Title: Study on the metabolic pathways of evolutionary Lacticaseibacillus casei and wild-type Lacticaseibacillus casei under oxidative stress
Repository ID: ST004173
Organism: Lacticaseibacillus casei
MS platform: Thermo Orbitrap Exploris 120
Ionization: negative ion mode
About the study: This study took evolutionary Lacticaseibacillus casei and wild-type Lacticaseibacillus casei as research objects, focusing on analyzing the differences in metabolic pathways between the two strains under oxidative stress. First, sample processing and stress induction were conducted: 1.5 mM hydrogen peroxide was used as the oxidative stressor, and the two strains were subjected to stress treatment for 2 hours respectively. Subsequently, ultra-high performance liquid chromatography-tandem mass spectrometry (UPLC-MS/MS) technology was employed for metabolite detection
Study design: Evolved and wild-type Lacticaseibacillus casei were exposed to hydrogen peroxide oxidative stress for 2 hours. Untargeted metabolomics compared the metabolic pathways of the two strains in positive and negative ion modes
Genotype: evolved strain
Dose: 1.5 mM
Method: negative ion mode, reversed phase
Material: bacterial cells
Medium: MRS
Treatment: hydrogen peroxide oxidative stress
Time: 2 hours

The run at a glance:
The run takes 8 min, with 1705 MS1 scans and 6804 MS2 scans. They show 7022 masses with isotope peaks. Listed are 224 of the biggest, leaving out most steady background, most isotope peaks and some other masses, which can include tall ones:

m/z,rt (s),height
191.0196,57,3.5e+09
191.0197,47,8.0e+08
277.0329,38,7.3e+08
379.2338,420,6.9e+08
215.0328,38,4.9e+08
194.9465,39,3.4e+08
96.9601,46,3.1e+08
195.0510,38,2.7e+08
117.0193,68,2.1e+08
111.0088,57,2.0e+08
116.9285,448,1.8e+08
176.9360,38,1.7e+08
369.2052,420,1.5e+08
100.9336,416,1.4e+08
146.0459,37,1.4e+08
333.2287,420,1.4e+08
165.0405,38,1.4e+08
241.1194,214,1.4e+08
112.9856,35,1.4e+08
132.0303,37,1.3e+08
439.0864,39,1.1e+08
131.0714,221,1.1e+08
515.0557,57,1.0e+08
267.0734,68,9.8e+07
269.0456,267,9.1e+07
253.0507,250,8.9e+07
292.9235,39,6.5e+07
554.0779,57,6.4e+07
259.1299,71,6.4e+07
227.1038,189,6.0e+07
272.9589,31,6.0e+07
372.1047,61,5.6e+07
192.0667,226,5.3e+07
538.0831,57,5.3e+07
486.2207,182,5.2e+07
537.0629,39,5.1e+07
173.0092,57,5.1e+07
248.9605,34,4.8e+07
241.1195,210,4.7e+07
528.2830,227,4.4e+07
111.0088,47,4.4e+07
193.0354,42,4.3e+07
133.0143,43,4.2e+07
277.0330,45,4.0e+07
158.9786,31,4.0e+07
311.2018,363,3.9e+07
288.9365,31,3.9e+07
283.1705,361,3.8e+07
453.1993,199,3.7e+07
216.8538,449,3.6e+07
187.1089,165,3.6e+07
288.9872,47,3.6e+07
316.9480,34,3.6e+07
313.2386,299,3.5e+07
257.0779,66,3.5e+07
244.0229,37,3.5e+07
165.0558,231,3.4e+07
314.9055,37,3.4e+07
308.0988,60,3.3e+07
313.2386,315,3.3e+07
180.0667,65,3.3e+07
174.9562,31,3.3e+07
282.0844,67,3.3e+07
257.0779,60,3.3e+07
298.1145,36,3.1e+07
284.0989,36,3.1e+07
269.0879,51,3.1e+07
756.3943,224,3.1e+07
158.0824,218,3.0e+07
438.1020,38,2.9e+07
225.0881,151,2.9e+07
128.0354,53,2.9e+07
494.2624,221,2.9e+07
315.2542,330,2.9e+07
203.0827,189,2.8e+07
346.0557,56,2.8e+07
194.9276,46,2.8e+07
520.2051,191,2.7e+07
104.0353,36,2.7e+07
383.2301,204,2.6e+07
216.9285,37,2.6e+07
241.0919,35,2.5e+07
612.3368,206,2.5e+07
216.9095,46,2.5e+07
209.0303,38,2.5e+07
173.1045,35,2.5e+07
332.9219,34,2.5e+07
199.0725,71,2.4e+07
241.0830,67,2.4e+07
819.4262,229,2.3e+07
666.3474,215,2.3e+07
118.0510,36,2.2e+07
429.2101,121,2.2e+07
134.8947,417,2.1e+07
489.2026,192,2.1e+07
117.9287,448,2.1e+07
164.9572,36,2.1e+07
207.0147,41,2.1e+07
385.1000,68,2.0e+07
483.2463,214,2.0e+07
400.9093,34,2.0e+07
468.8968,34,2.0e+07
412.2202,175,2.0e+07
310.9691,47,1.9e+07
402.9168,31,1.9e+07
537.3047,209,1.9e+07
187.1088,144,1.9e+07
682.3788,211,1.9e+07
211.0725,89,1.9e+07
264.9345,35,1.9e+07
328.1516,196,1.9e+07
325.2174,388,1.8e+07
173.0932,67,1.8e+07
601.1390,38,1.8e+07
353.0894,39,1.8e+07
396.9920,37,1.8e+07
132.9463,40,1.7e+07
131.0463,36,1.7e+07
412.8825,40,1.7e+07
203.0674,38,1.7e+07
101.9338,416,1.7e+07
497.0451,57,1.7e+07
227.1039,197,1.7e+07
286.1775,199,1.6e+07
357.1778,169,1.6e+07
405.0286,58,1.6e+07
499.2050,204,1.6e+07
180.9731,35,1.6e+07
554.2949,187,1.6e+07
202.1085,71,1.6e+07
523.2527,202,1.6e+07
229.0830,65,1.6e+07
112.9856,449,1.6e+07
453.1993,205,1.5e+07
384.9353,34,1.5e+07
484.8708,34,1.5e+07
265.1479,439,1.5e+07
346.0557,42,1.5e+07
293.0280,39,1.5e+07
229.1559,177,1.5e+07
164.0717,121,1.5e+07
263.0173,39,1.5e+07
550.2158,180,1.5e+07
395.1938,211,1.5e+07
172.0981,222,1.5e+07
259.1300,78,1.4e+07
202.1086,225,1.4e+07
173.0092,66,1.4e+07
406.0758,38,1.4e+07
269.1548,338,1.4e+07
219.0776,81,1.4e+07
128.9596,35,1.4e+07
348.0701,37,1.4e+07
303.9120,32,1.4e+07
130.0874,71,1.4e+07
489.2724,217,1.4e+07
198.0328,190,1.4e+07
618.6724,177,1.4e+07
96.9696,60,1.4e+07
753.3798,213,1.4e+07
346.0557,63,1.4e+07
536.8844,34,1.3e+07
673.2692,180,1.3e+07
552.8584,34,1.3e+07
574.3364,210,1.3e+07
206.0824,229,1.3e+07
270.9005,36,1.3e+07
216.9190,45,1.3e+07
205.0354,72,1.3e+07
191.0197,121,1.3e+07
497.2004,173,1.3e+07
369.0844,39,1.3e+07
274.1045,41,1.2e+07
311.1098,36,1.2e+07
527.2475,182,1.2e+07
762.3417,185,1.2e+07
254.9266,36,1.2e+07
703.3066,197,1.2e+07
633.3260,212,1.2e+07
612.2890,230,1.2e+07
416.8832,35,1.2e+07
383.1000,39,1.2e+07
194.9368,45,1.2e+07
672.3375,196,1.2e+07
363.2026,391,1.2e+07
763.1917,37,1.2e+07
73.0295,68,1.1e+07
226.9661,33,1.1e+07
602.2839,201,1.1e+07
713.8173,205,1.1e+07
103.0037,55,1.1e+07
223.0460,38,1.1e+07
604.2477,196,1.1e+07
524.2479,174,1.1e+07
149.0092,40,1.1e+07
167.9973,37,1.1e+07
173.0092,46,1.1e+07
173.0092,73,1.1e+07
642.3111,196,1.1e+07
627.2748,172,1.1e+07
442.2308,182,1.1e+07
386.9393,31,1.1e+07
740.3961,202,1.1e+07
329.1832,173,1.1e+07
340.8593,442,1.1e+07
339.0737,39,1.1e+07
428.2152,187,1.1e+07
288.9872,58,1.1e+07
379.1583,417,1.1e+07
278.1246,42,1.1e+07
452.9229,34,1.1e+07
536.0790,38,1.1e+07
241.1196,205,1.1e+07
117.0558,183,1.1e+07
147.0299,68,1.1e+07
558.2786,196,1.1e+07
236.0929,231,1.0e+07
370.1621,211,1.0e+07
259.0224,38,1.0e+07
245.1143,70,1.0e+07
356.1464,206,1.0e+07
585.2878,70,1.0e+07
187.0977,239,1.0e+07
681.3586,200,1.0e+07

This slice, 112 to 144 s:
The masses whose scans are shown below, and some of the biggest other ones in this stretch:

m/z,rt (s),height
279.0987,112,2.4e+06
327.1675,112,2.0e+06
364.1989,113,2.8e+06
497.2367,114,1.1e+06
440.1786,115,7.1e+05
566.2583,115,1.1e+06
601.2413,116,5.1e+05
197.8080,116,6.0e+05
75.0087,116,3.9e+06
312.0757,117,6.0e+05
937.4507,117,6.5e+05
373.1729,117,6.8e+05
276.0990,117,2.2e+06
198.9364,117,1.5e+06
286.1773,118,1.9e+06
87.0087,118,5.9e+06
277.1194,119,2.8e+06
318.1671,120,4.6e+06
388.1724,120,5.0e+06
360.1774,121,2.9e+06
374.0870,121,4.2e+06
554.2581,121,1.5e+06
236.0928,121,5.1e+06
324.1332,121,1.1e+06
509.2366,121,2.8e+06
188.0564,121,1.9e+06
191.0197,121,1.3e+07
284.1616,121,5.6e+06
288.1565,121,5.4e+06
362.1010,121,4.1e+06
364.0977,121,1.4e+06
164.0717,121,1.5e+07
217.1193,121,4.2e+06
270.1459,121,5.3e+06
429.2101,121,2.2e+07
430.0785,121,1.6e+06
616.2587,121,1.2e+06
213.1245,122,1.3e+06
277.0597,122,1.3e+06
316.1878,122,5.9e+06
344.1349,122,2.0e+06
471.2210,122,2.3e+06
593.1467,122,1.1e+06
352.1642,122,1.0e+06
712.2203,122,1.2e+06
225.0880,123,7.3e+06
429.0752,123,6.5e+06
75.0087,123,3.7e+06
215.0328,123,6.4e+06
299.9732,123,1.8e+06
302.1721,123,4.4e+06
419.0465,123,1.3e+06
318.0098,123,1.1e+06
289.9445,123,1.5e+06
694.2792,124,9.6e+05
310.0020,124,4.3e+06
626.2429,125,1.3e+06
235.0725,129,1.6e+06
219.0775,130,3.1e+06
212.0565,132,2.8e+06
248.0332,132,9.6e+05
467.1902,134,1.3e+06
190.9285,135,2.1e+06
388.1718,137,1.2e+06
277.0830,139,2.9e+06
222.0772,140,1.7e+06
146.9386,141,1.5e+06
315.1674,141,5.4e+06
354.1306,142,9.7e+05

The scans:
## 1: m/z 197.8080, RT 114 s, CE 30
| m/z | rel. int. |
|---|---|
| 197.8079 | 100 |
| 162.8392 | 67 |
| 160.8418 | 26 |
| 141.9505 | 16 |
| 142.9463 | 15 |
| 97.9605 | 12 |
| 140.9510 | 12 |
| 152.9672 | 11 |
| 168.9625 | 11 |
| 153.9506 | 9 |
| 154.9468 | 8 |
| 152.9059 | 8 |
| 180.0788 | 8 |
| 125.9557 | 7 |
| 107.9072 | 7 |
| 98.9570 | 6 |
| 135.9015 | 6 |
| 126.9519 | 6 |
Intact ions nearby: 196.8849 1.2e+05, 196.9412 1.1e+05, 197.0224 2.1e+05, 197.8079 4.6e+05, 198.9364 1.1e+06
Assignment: Likely inorganic or metal-containing ion. (p = 0.80)

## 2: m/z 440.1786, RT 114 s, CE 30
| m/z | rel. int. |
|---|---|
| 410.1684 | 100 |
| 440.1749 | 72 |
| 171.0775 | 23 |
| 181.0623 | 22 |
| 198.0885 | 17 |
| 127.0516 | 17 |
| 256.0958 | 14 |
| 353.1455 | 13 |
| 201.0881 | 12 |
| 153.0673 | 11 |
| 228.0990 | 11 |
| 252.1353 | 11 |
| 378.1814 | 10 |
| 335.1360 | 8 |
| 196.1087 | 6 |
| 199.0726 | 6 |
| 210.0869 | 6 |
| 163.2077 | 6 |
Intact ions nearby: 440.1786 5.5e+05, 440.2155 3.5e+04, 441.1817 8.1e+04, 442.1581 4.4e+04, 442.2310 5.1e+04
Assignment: Ranked ion formulas (unconfirmed): C18H26N5O8-, score 0.22. Precursor loses CH2O to 410.1684. By mass alone: 171.0775 C7H11N2O3-, 153.0673 C7H9N2O2-, 127.0516 C5H7N2O2-.

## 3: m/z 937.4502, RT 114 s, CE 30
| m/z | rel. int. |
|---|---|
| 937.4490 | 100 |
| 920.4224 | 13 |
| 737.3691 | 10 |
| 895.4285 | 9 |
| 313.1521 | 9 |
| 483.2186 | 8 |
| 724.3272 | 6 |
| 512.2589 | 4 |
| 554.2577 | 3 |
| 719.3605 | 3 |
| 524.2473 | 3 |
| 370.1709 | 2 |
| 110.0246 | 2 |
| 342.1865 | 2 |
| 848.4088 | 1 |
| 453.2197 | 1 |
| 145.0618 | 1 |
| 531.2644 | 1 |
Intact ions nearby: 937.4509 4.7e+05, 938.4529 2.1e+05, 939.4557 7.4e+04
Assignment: Precursor loses NH3 to 920.4224. By mass alone: 145.0618 C5H9N2O3-, 110.0246 C5H4NO2-.

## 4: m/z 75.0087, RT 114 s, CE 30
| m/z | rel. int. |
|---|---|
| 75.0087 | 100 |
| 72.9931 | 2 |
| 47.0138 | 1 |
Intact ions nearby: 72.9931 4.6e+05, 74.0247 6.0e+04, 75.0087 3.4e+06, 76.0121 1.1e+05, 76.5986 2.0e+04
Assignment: Ion formula C2H3O3-; adduct and structure open. Possibly formed in the source.

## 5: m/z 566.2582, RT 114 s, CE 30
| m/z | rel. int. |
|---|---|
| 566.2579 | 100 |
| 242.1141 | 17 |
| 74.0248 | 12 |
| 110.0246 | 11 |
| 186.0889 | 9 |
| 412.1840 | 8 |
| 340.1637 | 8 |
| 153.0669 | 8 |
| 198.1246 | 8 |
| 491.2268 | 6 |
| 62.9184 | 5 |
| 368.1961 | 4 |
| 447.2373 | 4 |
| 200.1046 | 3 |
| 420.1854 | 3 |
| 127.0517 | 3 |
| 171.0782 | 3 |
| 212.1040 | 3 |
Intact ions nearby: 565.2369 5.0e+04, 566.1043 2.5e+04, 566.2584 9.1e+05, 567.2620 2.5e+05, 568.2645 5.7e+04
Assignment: C24H36N7O9-; most likely C24H37N7O9 as [M-H]-. No structure assigned. (p = 0.82). Class: Polypeptides.
Annotated peaks:
74.0248 = C2H4NO2-
110.0246 = C5H4NO2-
127.0517 = C5H7N2O2-
153.0669 = C7H9N2O2-
171.0782 = C7H11N2O3-
186.0889 = C7H12N3O3-
198.1246 = C9H16N3O2-
200.1046 = C8H14N3O3-
212.1040 = C9H14N3O3-
242.1141 = C10H16N3O4-
412.1840 = C17H26N5O7-
420.1854 = C14H26N7O8-
491.2268 = C22H31N6O7- (C2H5NO2 lost)
566.2579 = C24H36N7O9- (precursor)
Ranked candidates for C24H37N7O9 [M-H]-:
CC(NC(=O)C1CCCN1C(=O)CNC(=O)C1CC(O)CN1C(=O)CNC(=O)C1CCCN1)C(=O)NCC(=O)O (in silico), p=0.10
other, p=0.90

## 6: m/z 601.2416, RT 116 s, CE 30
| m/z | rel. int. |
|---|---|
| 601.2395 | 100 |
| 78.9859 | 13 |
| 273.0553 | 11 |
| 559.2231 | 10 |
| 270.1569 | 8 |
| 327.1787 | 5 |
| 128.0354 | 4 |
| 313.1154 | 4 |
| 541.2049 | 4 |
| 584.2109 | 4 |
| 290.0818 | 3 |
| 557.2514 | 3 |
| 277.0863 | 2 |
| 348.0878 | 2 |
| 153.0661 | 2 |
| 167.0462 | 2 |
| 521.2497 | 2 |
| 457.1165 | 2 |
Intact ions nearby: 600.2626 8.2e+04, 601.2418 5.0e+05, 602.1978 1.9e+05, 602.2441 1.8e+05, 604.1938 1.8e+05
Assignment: Precursor loses CO2 to 557.2514. By mass alone: 128.0354 C5H6NO3-.

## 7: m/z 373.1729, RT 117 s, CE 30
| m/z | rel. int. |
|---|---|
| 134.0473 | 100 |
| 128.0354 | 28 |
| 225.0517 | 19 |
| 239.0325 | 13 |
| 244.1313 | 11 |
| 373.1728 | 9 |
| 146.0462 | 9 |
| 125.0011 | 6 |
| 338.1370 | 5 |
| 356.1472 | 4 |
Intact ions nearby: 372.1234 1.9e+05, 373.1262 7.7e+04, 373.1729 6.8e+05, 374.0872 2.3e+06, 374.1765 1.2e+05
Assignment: Ion formula C15H25N4O7-; adduct and structure open. This ion alone may not settle the call.

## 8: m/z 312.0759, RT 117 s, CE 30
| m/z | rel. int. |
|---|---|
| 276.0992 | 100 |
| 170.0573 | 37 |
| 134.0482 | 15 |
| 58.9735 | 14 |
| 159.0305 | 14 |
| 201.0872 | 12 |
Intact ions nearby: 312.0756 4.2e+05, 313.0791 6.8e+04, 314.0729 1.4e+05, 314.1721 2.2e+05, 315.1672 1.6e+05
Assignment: Ion formula probably C13H15ClN3O4-. (p = 0.51).
Annotated peaks:
134.0482 = C4H9ClN3-
170.0573 = C6H8N3O3-
201.0872 = C8H13N2O4-
276.0992 = C13H14N3O4- (HCl lost)

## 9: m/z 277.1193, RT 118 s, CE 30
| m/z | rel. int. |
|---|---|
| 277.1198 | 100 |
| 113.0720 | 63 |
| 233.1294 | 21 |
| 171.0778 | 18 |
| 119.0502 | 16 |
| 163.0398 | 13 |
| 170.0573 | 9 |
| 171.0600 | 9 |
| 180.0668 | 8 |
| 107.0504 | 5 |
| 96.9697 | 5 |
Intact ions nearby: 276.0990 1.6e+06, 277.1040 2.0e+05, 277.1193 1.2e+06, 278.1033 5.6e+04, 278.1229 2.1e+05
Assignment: [M-H]- of C14H18N2O4; a weak lead is prolyltyrosine, O=C(O)C(Cc1ccc(O)cc1)NC(=O)C1CCCN1 or something close to it. (p = 0.64). Class: Carboxylic acids and derivatives.
Annotated peaks:
107.0504 = C7H7O-
113.0720 = C5H9N2O-
119.0502 = C8H7O-
163.0398 = C9H7O3-
171.0778 = C7H11N2O3-
180.0668 = C9H10NO3- (C5H7NO lost)
233.1294 = C13H17N2O2- (CO2 lost)
277.1198 = C14H17N2O4- (precursor)

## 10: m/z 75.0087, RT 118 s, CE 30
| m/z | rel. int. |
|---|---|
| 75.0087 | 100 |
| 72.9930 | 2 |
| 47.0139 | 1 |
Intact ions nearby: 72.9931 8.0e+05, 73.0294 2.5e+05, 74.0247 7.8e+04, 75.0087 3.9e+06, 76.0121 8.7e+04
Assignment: Ion formula C2H3O3-; adduct and structure open. Possibly formed in the source.

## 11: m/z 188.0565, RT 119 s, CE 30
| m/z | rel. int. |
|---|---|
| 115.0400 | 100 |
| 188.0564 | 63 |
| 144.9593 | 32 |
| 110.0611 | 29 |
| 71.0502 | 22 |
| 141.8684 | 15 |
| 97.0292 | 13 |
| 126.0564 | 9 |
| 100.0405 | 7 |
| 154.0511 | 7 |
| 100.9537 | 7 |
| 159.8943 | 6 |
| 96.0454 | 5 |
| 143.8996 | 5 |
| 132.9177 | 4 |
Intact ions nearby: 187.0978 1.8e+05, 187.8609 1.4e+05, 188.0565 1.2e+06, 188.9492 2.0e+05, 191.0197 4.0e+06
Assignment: C7H10NO5-; most likely C7H11NO5 as [M-H]-. No structure assigned. (p = 0.81).
Annotated peaks:
71.0502 = C4H7O-
96.0454 = C5H6NO- (C2H4O4 lost)
97.0292 = C5H5O2- (C2H5NO3 lost)
100.0405 = C4H6NO2- (C3H4O3 lost)
110.0611 = C6H8NO- (CH2O4 lost)
115.0400 = C5H7O3- (C2H3NO2 lost)
126.0564 = C6H8NO2- (CH2O3 lost)
188.0564 = C7H10NO5- (precursor)

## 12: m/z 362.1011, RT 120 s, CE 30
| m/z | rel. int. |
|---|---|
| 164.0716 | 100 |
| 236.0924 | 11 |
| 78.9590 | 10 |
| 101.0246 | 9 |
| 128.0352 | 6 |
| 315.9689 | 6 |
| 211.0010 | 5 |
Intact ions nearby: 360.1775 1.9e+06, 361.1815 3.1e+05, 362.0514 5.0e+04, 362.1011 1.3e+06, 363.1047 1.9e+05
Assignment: C15H21ClNO7-; most likely C15H21NO7 as [M+Cl]-. No structure assigned. This ion alone may not settle the call. (p = 0.87).
Annotated peaks:
78.9590 = CClO2-
101.0246 = C4H5O3-
128.0352 = C5H6NO3-
164.0716 = C9H10NO2-
211.0010 = C6H8ClO6-
236.0924 = C12H14NO4-

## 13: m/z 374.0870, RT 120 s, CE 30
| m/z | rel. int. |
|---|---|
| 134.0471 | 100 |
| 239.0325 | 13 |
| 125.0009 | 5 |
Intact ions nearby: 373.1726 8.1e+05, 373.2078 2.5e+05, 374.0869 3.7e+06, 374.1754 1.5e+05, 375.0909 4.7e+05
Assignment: [M-H]- of C12H18N5O7P; a weak lead is CCOP(=O)(O)OCC1OC(n2cnc3c(N)ncnc32)C(O)C1O or something close to it. (p = 0.51). Class: Purine nucleotides.
Annotated peaks:
125.0009 = C2H6O4P-
134.0471 = C5H4N5-
239.0325 = C7H12O7P-
Ranked candidates for C12H18N5O7P [M-H]-:
CCOP(=O)(O)OCC1OC(n2cnc3c(N)ncnc32)C(O)C1O, p=0.15
CCOP(=O)(O)OC1C(CO)OC(n2cnc3c(N)ncnc32)C1O (in silico), p=0.11
CCOP(=O)(O)OC1C(O)C(CO)OC1n1cnc2c(N)ncnc21 (in silico), p=0.04
other, p=0.70

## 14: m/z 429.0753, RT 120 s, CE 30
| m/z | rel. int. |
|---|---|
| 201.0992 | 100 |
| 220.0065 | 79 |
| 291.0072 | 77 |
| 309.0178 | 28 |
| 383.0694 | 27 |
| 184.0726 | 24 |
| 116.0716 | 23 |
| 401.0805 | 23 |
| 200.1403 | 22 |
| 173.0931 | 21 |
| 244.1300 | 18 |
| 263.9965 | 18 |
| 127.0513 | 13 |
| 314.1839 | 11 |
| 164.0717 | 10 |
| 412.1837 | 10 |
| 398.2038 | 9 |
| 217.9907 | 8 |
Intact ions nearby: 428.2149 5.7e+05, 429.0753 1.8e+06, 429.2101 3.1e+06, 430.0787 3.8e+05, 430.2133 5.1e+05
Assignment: Ranked ion formulas (unconfirmed): C11H17N4O14-, score 0.26. By mass alone: 173.0931 C7H13N2O3-, 127.0513 C5H7N2O2-, 116.0716 C5H10NO2-. The spectrum may be mixed.

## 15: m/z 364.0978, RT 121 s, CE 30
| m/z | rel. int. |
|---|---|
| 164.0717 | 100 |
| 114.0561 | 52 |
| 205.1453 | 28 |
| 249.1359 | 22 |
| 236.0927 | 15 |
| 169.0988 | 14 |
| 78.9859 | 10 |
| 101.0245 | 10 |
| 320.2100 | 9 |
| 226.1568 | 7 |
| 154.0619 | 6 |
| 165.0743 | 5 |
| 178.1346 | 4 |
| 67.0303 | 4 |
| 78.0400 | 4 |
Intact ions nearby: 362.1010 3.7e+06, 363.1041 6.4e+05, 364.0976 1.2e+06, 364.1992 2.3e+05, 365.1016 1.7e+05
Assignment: Ranked ion formulas (unconfirmed): C16H18N3O5S-, score 0.25. By mass alone: 154.0619 C6H8N3O2-, 114.0561 C5H8NO2-, 101.0245 C4H5O3-.

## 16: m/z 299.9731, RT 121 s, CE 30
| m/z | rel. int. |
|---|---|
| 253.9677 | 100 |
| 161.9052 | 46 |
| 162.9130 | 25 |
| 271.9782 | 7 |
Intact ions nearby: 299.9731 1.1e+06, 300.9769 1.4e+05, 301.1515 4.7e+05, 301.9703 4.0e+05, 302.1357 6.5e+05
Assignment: Likely inorganic or metal-containing ion. (p = 0.80)

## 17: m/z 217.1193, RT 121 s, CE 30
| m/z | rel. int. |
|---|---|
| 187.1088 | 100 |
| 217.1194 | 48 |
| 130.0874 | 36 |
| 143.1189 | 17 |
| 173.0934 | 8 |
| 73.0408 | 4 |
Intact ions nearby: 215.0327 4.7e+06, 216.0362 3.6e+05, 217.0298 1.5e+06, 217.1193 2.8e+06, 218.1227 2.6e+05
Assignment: Likely Serylleucine, CC(C)CC(NC(=O)C(N)CO)C(=O)O or a close isomer (C9H18N2O4, [M-H]-). (p = 0.72). Class: Carboxylic acids and derivatives.
Annotated peaks:
73.0408 = C2H5N2O-
130.0874 = C6H12NO2- (C3H5NO2 lost)
143.1189 = C7H15N2O- (C2H2O3 lost)
173.0934 = C7H13N2O3- (C2H4O lost)
187.1088 = C8H15N2O3- (CH2O lost)
217.1194 = C9H17N2O4- (precursor)
Ranked candidates for C9H18N2O4 [M-H]-:
Serylleucine, CC(C)CC(NC(=O)C(N)CO)C(=O)O, p=0.39
Ser-Ile, CCC(C)C(NC(=O)C(N)CO)C(=O)O, p=0.12
other, p=0.49

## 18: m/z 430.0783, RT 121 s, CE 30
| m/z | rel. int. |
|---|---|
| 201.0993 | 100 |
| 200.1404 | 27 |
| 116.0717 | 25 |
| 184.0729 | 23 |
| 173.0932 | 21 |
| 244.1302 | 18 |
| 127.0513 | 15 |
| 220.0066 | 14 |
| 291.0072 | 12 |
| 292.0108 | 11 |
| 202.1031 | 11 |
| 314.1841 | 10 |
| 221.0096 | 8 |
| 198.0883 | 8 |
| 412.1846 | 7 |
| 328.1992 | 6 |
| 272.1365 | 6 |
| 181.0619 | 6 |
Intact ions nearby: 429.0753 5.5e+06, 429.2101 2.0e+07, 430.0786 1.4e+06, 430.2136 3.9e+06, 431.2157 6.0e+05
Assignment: By mass alone: 173.0932 C7H13N2O3-, 127.0513 C5H7N2O2-, 116.0717 C5H10NO2-. The spectrum may be mixed.

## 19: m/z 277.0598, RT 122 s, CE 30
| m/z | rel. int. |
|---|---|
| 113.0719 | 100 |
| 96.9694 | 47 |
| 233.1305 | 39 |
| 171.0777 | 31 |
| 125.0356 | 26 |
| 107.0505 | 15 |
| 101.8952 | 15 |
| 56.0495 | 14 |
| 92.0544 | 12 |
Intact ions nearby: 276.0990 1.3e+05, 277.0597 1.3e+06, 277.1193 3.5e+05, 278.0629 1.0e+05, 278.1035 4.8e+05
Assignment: Ion formula probably C10H14ClN2O5-. This ion alone may not settle the call. (p = 0.73).
Annotated peaks:
96.9694 = CH2ClO3-
107.0505 = C7H7O-
113.0719 = C5H9N2O-
125.0356 = C5H5N2O2-
171.0777 = C7H11N2O3-

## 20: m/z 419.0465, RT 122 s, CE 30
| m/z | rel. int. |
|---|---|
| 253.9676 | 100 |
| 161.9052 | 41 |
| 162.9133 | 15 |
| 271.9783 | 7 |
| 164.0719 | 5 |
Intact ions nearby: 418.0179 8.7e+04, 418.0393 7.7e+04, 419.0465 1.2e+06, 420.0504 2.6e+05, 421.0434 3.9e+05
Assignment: Likely inorganic or metal-containing ion. (p = 0.80)

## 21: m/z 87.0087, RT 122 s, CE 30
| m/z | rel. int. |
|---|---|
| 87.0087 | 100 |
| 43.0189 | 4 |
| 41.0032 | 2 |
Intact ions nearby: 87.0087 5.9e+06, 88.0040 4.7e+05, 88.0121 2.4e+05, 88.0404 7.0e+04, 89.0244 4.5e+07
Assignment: Ion formula C3H3O3-; adduct and structure open. (p = 1.00).
Annotated peaks:
41.0032 = C2HO- (CH2O2 lost)
43.0189 = C2H3O- (CO2 lost)
87.0087 = C3H3O3- (precursor)

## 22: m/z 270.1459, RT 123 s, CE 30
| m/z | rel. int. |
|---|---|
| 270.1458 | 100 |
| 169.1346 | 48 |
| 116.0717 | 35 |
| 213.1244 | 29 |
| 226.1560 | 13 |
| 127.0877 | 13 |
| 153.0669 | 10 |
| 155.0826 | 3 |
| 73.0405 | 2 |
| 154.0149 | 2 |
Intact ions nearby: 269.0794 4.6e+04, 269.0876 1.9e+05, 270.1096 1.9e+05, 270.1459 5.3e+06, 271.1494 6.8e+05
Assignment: [M-H]- of C12H21N3O4; a weak lead is Gly-Pro-Val, CC(C)C(NC(=O)C1CCCN1C(=O)CN)C(=O)O or something close to it. (p = 0.52).
Annotated peaks:
73.0405 = C2H5N2O-
116.0717 = C5H10NO2-
127.0877 = C6H11N2O-
153.0669 = C7H9N2O2-
154.0149 = C6H4NO4-
155.0826 = C7H11N2O2-
169.1346 = C9H17N2O-
213.1244 = C10H17N2O3- (C2H3NO lost)
226.1560 = C11H20N3O2- (CO2 lost)
270.1458 = C12H20N3O4- (precursor)

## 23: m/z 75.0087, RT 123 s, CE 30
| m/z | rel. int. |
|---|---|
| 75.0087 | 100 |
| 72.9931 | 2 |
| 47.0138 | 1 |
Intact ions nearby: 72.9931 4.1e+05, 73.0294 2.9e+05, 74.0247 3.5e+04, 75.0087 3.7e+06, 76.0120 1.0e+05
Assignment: Ion formula C2H3O3-; adduct and structure open. Possibly formed in the source.

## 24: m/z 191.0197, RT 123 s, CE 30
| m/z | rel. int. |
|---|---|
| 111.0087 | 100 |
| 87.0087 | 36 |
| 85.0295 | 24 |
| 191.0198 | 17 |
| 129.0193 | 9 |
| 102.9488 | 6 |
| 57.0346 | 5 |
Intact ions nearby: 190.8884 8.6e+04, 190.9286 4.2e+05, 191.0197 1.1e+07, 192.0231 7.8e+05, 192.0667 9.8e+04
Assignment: C6H8O7, seen as [M-H]-. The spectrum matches Citric acid, O=C(O)CC(O)(CC(=O)O)C(=O)O (MSI level 2). Stereochemistry is not determined. Belongs to Organic acids and derivatives > Carboxylic acids and derivatives.
Annotated peaks:
57.0346 = C3H5O-
85.0295 = C4H5O2-
87.0087 = C3H3O3-
111.0087 = C5H3O3- (CH4O4 lost)
129.0193 = C5H5O4- (CH2O3 lost)
191.0198 = C6H7O7- (precursor)

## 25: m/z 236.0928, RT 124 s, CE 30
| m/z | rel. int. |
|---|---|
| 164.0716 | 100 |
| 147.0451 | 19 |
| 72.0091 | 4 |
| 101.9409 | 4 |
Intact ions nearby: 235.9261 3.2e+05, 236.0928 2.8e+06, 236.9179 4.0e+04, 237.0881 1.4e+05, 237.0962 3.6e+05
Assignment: Comes out with scan 12, whose fragments include this mass, so it may be a piece broken off in the ion source. From this scan alone: Ion formula C12H14NO4-; adduct and structure open. (p = 1.00). Class: Carboxylic acids and derivatives.
Annotated peaks:
72.0091 = C2H2NO2-
147.0451 = C9H7O2- (C3H7NO2 lost)
164.0716 = C9H10NO2- (C3H4O2 lost)

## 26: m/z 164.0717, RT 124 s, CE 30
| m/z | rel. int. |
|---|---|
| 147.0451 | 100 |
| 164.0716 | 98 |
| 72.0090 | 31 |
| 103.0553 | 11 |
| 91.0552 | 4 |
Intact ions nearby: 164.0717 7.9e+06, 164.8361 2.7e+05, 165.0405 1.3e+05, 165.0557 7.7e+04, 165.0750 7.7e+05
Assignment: [M-H]- of C9H11NO2: Phenylalanine, NC(Cc1ccccc1)C(=O)O. (p = 0.97). Class: Carboxylic acids and derivatives.
Annotated peaks:
72.0090 = C2H2NO2- (C7H8 lost)
91.0552 = C7H7- (C2H3NO2 lost)
103.0553 = C8H7- (CH3NO2 lost)
147.0451 = C9H7O2- (NH3 lost)
164.0716 = C9H10NO2- (precursor)
Ranked candidates for C9H11NO2 [M-H]-:
Phenylalanine, NC(Cc1ccccc1)C(=O)O, p=0.97
other, p=0.03

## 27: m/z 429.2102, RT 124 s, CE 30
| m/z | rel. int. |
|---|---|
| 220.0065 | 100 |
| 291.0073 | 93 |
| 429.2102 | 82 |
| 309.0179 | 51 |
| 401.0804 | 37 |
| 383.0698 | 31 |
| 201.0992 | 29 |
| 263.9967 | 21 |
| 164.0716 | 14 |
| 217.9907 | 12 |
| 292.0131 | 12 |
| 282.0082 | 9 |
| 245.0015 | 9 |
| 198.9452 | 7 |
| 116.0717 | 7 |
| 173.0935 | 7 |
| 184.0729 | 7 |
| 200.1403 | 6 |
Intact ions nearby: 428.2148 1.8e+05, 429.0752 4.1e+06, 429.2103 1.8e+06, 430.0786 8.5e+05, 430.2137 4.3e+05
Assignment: C17H29N6O7-; most likely C17H30N6O7 as [M-H]-. No structure assigned. Much of the strong signal is not assigned to this ion. The spectrum may be mixed.

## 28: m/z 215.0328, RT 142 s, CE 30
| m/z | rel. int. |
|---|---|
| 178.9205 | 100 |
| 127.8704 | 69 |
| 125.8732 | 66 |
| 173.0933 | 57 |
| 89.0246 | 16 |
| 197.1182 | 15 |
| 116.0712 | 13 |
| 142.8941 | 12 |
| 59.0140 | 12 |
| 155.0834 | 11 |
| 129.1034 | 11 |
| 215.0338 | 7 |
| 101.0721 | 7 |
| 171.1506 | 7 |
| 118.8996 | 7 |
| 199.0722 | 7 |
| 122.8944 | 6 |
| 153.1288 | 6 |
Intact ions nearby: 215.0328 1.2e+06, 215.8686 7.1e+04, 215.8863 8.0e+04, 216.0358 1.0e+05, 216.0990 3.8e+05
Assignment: Likely inorganic or metal-containing ion. (p = 0.80)

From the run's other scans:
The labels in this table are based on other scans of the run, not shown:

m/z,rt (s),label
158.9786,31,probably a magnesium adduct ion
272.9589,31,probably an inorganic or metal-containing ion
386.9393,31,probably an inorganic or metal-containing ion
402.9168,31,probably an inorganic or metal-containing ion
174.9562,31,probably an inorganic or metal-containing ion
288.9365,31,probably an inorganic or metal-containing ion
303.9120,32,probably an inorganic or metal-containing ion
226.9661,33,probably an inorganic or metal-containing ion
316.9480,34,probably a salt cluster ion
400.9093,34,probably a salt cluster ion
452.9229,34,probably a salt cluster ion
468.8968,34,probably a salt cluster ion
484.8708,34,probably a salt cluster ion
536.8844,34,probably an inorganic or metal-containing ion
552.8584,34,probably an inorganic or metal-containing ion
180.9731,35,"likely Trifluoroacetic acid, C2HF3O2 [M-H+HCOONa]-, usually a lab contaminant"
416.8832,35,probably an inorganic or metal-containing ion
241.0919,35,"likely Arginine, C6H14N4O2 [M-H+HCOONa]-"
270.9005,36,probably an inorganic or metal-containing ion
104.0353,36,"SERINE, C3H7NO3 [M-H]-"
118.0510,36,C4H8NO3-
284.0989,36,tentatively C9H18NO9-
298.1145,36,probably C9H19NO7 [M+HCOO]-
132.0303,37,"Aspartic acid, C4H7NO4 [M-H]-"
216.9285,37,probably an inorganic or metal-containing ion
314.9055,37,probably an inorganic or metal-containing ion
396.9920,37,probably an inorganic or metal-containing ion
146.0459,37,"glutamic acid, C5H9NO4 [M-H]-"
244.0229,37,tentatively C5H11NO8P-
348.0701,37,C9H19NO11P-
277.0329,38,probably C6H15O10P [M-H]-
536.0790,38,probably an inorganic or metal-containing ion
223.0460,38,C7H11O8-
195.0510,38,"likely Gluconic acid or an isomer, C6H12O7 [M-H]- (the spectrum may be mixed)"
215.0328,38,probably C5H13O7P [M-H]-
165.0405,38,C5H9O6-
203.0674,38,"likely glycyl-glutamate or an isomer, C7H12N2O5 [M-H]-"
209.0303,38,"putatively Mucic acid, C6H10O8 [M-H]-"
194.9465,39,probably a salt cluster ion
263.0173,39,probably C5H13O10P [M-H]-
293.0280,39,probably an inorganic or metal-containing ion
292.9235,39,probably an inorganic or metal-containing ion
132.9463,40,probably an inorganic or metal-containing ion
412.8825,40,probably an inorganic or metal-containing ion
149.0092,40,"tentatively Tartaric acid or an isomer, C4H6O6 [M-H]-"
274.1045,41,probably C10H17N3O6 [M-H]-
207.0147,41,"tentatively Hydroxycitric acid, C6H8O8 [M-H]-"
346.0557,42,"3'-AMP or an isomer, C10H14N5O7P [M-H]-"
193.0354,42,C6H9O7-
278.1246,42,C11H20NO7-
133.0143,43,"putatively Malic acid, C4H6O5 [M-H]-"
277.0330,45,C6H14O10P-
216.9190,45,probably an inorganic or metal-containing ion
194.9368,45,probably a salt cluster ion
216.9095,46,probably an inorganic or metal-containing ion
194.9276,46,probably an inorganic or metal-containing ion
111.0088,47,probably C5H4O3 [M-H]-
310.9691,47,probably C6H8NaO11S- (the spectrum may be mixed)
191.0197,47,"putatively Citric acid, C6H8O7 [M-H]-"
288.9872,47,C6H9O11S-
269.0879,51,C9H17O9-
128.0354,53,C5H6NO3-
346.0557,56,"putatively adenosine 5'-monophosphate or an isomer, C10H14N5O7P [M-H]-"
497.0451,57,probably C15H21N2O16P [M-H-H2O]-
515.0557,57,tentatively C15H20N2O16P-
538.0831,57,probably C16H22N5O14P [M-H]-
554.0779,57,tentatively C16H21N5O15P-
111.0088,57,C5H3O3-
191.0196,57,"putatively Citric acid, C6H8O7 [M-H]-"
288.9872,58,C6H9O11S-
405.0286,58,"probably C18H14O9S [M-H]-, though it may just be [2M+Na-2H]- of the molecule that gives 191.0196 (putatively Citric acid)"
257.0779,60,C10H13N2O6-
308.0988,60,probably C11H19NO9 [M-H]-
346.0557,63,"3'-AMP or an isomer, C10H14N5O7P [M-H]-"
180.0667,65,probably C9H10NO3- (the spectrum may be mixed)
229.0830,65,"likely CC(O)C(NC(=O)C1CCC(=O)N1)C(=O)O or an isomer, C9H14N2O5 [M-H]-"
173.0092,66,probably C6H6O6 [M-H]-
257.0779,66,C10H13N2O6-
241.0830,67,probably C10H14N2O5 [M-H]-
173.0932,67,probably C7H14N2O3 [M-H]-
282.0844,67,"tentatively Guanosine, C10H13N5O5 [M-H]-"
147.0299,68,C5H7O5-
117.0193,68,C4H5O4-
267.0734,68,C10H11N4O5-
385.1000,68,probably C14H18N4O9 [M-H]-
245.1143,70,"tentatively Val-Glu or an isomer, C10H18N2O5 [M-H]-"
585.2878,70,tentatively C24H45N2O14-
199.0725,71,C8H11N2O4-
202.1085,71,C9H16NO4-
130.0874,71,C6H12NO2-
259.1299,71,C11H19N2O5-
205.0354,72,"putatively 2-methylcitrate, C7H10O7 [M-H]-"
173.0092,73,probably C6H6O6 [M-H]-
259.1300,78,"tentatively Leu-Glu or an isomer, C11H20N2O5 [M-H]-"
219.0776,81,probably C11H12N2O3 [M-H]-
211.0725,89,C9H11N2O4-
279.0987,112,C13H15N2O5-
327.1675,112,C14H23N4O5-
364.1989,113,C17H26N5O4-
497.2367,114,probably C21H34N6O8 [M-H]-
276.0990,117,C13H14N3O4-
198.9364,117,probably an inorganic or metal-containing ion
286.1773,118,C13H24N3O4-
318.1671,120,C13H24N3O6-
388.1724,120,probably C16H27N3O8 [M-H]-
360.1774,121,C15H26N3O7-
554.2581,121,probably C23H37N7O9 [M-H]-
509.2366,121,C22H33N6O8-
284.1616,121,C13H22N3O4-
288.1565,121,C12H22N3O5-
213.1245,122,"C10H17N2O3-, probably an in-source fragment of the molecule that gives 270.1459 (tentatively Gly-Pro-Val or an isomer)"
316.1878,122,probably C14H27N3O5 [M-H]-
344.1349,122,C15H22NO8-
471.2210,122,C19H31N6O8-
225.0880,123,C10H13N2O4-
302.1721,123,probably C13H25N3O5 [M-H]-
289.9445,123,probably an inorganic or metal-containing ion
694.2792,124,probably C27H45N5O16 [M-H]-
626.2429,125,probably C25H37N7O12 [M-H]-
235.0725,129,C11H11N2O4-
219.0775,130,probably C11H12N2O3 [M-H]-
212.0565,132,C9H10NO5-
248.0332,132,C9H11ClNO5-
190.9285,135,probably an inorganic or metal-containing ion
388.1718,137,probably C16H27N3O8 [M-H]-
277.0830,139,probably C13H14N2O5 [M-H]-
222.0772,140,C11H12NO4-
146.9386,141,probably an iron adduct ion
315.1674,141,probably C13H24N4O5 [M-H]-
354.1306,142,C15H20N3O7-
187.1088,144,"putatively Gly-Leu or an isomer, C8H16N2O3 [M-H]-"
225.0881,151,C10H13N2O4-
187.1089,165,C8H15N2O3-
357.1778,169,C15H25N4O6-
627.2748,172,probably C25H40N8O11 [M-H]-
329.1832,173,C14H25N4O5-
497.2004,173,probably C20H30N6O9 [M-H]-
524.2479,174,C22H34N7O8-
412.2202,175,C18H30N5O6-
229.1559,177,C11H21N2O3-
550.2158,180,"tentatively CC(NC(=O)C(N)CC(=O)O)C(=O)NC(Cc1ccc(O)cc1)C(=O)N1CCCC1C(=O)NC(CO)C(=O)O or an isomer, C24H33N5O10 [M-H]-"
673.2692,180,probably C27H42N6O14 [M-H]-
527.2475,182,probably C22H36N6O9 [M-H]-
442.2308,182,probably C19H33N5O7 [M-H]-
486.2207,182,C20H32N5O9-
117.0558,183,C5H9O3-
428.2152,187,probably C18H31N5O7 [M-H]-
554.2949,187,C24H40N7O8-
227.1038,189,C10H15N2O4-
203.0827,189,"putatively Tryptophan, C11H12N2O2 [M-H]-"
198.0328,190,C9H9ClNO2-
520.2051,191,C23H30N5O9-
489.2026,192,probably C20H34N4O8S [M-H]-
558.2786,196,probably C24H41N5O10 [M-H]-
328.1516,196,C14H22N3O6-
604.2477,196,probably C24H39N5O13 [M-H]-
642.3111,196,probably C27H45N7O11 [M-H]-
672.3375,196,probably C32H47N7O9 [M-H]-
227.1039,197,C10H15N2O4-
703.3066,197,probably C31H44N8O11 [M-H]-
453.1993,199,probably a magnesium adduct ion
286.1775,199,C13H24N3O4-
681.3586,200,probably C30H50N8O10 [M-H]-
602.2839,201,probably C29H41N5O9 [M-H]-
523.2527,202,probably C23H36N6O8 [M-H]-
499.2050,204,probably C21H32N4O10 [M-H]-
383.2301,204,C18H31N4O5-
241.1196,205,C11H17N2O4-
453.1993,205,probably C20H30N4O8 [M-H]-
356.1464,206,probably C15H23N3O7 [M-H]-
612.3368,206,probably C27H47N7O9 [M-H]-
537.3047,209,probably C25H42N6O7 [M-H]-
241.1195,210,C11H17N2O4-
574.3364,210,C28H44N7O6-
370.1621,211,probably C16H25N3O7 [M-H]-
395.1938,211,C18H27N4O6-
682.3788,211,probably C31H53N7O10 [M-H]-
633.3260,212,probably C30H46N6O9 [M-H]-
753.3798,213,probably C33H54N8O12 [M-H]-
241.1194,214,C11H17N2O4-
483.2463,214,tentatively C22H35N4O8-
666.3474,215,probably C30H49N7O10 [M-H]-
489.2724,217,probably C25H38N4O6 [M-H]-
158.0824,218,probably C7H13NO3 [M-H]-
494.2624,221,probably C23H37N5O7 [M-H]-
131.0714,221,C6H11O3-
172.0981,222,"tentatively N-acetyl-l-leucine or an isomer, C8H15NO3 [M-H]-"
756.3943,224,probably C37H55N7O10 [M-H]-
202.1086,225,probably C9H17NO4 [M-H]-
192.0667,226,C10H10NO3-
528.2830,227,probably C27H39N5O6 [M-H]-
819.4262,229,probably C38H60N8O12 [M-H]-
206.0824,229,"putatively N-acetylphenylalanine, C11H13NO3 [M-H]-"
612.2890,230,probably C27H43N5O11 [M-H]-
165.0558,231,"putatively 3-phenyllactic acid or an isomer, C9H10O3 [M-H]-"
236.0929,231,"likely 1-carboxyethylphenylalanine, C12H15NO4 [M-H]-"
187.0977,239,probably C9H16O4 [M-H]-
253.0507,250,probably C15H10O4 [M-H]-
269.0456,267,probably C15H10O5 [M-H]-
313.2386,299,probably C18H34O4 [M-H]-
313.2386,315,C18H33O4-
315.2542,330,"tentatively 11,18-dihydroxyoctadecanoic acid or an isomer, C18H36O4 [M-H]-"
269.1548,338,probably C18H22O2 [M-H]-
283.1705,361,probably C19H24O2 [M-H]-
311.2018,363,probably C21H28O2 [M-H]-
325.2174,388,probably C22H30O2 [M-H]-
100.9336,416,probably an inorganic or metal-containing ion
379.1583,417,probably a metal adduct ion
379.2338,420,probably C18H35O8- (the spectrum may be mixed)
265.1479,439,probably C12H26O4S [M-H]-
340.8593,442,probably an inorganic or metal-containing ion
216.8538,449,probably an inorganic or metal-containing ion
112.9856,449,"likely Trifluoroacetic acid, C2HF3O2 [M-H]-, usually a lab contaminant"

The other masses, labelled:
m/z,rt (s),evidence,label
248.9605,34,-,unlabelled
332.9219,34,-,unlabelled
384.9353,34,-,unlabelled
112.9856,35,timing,"probably [M-H]- of the molecule that gives 180.9731 (likely Trifluoroacetic acid), usually a lab contaminant"
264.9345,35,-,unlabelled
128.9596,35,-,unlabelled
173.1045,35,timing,probably [M-H]- of the molecule that gives 241.0919 (likely Arginine)
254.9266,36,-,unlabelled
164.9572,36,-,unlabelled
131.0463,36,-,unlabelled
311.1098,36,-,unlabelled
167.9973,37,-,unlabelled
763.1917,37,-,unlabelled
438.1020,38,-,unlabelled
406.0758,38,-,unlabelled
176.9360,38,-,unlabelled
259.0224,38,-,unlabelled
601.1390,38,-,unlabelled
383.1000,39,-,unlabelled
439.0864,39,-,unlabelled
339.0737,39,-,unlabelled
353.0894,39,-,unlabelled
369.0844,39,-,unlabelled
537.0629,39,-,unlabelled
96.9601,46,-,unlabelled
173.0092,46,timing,probably [M-H-H2O]- of the molecule that gives 191.0197 (putatively Citric acid)
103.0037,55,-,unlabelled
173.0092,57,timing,probably [M-H-H2O]- of the molecule that gives 191.0196 (putatively Citric acid)
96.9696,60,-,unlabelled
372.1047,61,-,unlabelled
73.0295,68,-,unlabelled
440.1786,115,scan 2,unlabelled
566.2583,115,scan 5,probably C24H37N7O9 [M-H]-
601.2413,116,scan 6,unlabelled
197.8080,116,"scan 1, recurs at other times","probably an inorganic or metal-containing ion (perhaps background, or a peak's tail)"
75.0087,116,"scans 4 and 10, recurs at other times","probably C2H3O3- (perhaps background, or a peak's tail)"
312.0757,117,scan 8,tentatively C13H15ClN3O4-
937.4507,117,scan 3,unlabelled
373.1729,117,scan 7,probably C15H25N4O7-
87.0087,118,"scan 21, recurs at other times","C3H3O3- (perhaps background, or a peak's tail)"
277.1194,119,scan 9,"tentatively prolyltyrosine or an isomer, C14H18N2O4 [M-H]-"
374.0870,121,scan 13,"tentatively CCOP(=O)(O)OCC1OC(n2cnc3c(N)ncnc32)C(O)C1O or an isomer, C12H18N5O7P [M-H]-"
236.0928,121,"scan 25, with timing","C12H14NO4-, probably an in-source fragment of the molecule that gives 362.1010 (C15H21NO7)"
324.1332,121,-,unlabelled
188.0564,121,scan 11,probably C7H11NO5 [M-H]-
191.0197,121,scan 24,"putatively Citric acid, C6H8O7 [M-H]-"
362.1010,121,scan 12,probably C15H21NO7 [M+Cl]-
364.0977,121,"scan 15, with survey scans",probably an isotope peak of 362.1010
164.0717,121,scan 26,"Phenylalanine, C9H11NO2 [M-H]-"
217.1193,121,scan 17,"likely Serylleucine or an isomer, C9H18N2O4 [M-H]-"
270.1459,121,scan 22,"tentatively Gly-Pro-Val or an isomer, C12H21N3O4 [M-H]-"
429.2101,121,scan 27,probably C17H30N6O7 [M-H]- (the spectrum may be mixed)
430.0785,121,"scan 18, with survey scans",probably an isotope peak of 429.0752
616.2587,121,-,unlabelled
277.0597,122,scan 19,tentatively C10H14ClN2O5-
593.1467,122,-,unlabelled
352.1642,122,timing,probably [M+Cl]- of the molecule that gives 316.1878 (C14H27N3O5)
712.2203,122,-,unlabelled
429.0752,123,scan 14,unlabelled
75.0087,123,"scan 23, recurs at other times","probably C2H3O3- (perhaps background, or a peak's tail)"
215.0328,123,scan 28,probably an inorganic or metal-containing ion
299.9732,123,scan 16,probably an inorganic or metal-containing ion
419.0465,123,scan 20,probably an inorganic or metal-containing ion
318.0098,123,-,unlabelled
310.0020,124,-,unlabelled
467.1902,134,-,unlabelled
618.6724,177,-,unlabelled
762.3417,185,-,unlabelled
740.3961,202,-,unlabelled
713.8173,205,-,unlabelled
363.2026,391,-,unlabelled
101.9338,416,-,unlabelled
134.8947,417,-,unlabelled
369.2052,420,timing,probably [M+Cl]- of the molecule that gives 379.2338 (C17H34O6)
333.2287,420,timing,probably [M-H]- of the molecule that gives 379.2338 (C17H34O6)
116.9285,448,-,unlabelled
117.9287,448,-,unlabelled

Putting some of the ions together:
- At 35 s, 2 masses probably come from one molecule, likely Trifluoroacetic acid (C2HF3O2), usually a lab contaminant: 180.9731 [M-H+HCOONa]- and 112.9856 [M-H]-.
- At 35 s, 2 masses probably come from one molecule, likely Arginine (C6H14N4O2): 241.0919 [M-H+HCOONa]- and 173.1045 [M-H]-.
- At 47 s, 2 masses probably come from one molecule, putatively Citric acid (C6H8O7): 191.0197 [M-H]- and 173.0092 [M-H-H2O]-.
- At 57 s, 2 masses probably come from one molecule, putatively Citric acid (C6H8O7): 191.0196 [M-H]- and 173.0092 [M-H-H2O]-.
- At 121 s, 2 masses probably come from one molecule, C15H21NO7: 362.1010 [M+Cl]- and 236.0928 fragment.
- At 121 s, 2 masses probably come from one molecule, tentatively Gly-Pro-Val or an isomer (C12H21N3O4): 270.1459 [M-H]- and 213.1245 fragment.
- At 122 s, 2 masses probably come from one molecule, C14H27N3O5: 316.1878 [M-H]- and 352.1642 [M+Cl]-.
- At 420 s, 3 masses probably come from one molecule, C17H34O6: 379.2338 [M+HCOO]-, 333.2287 [M-H]- and 369.2052 [M+Cl]-.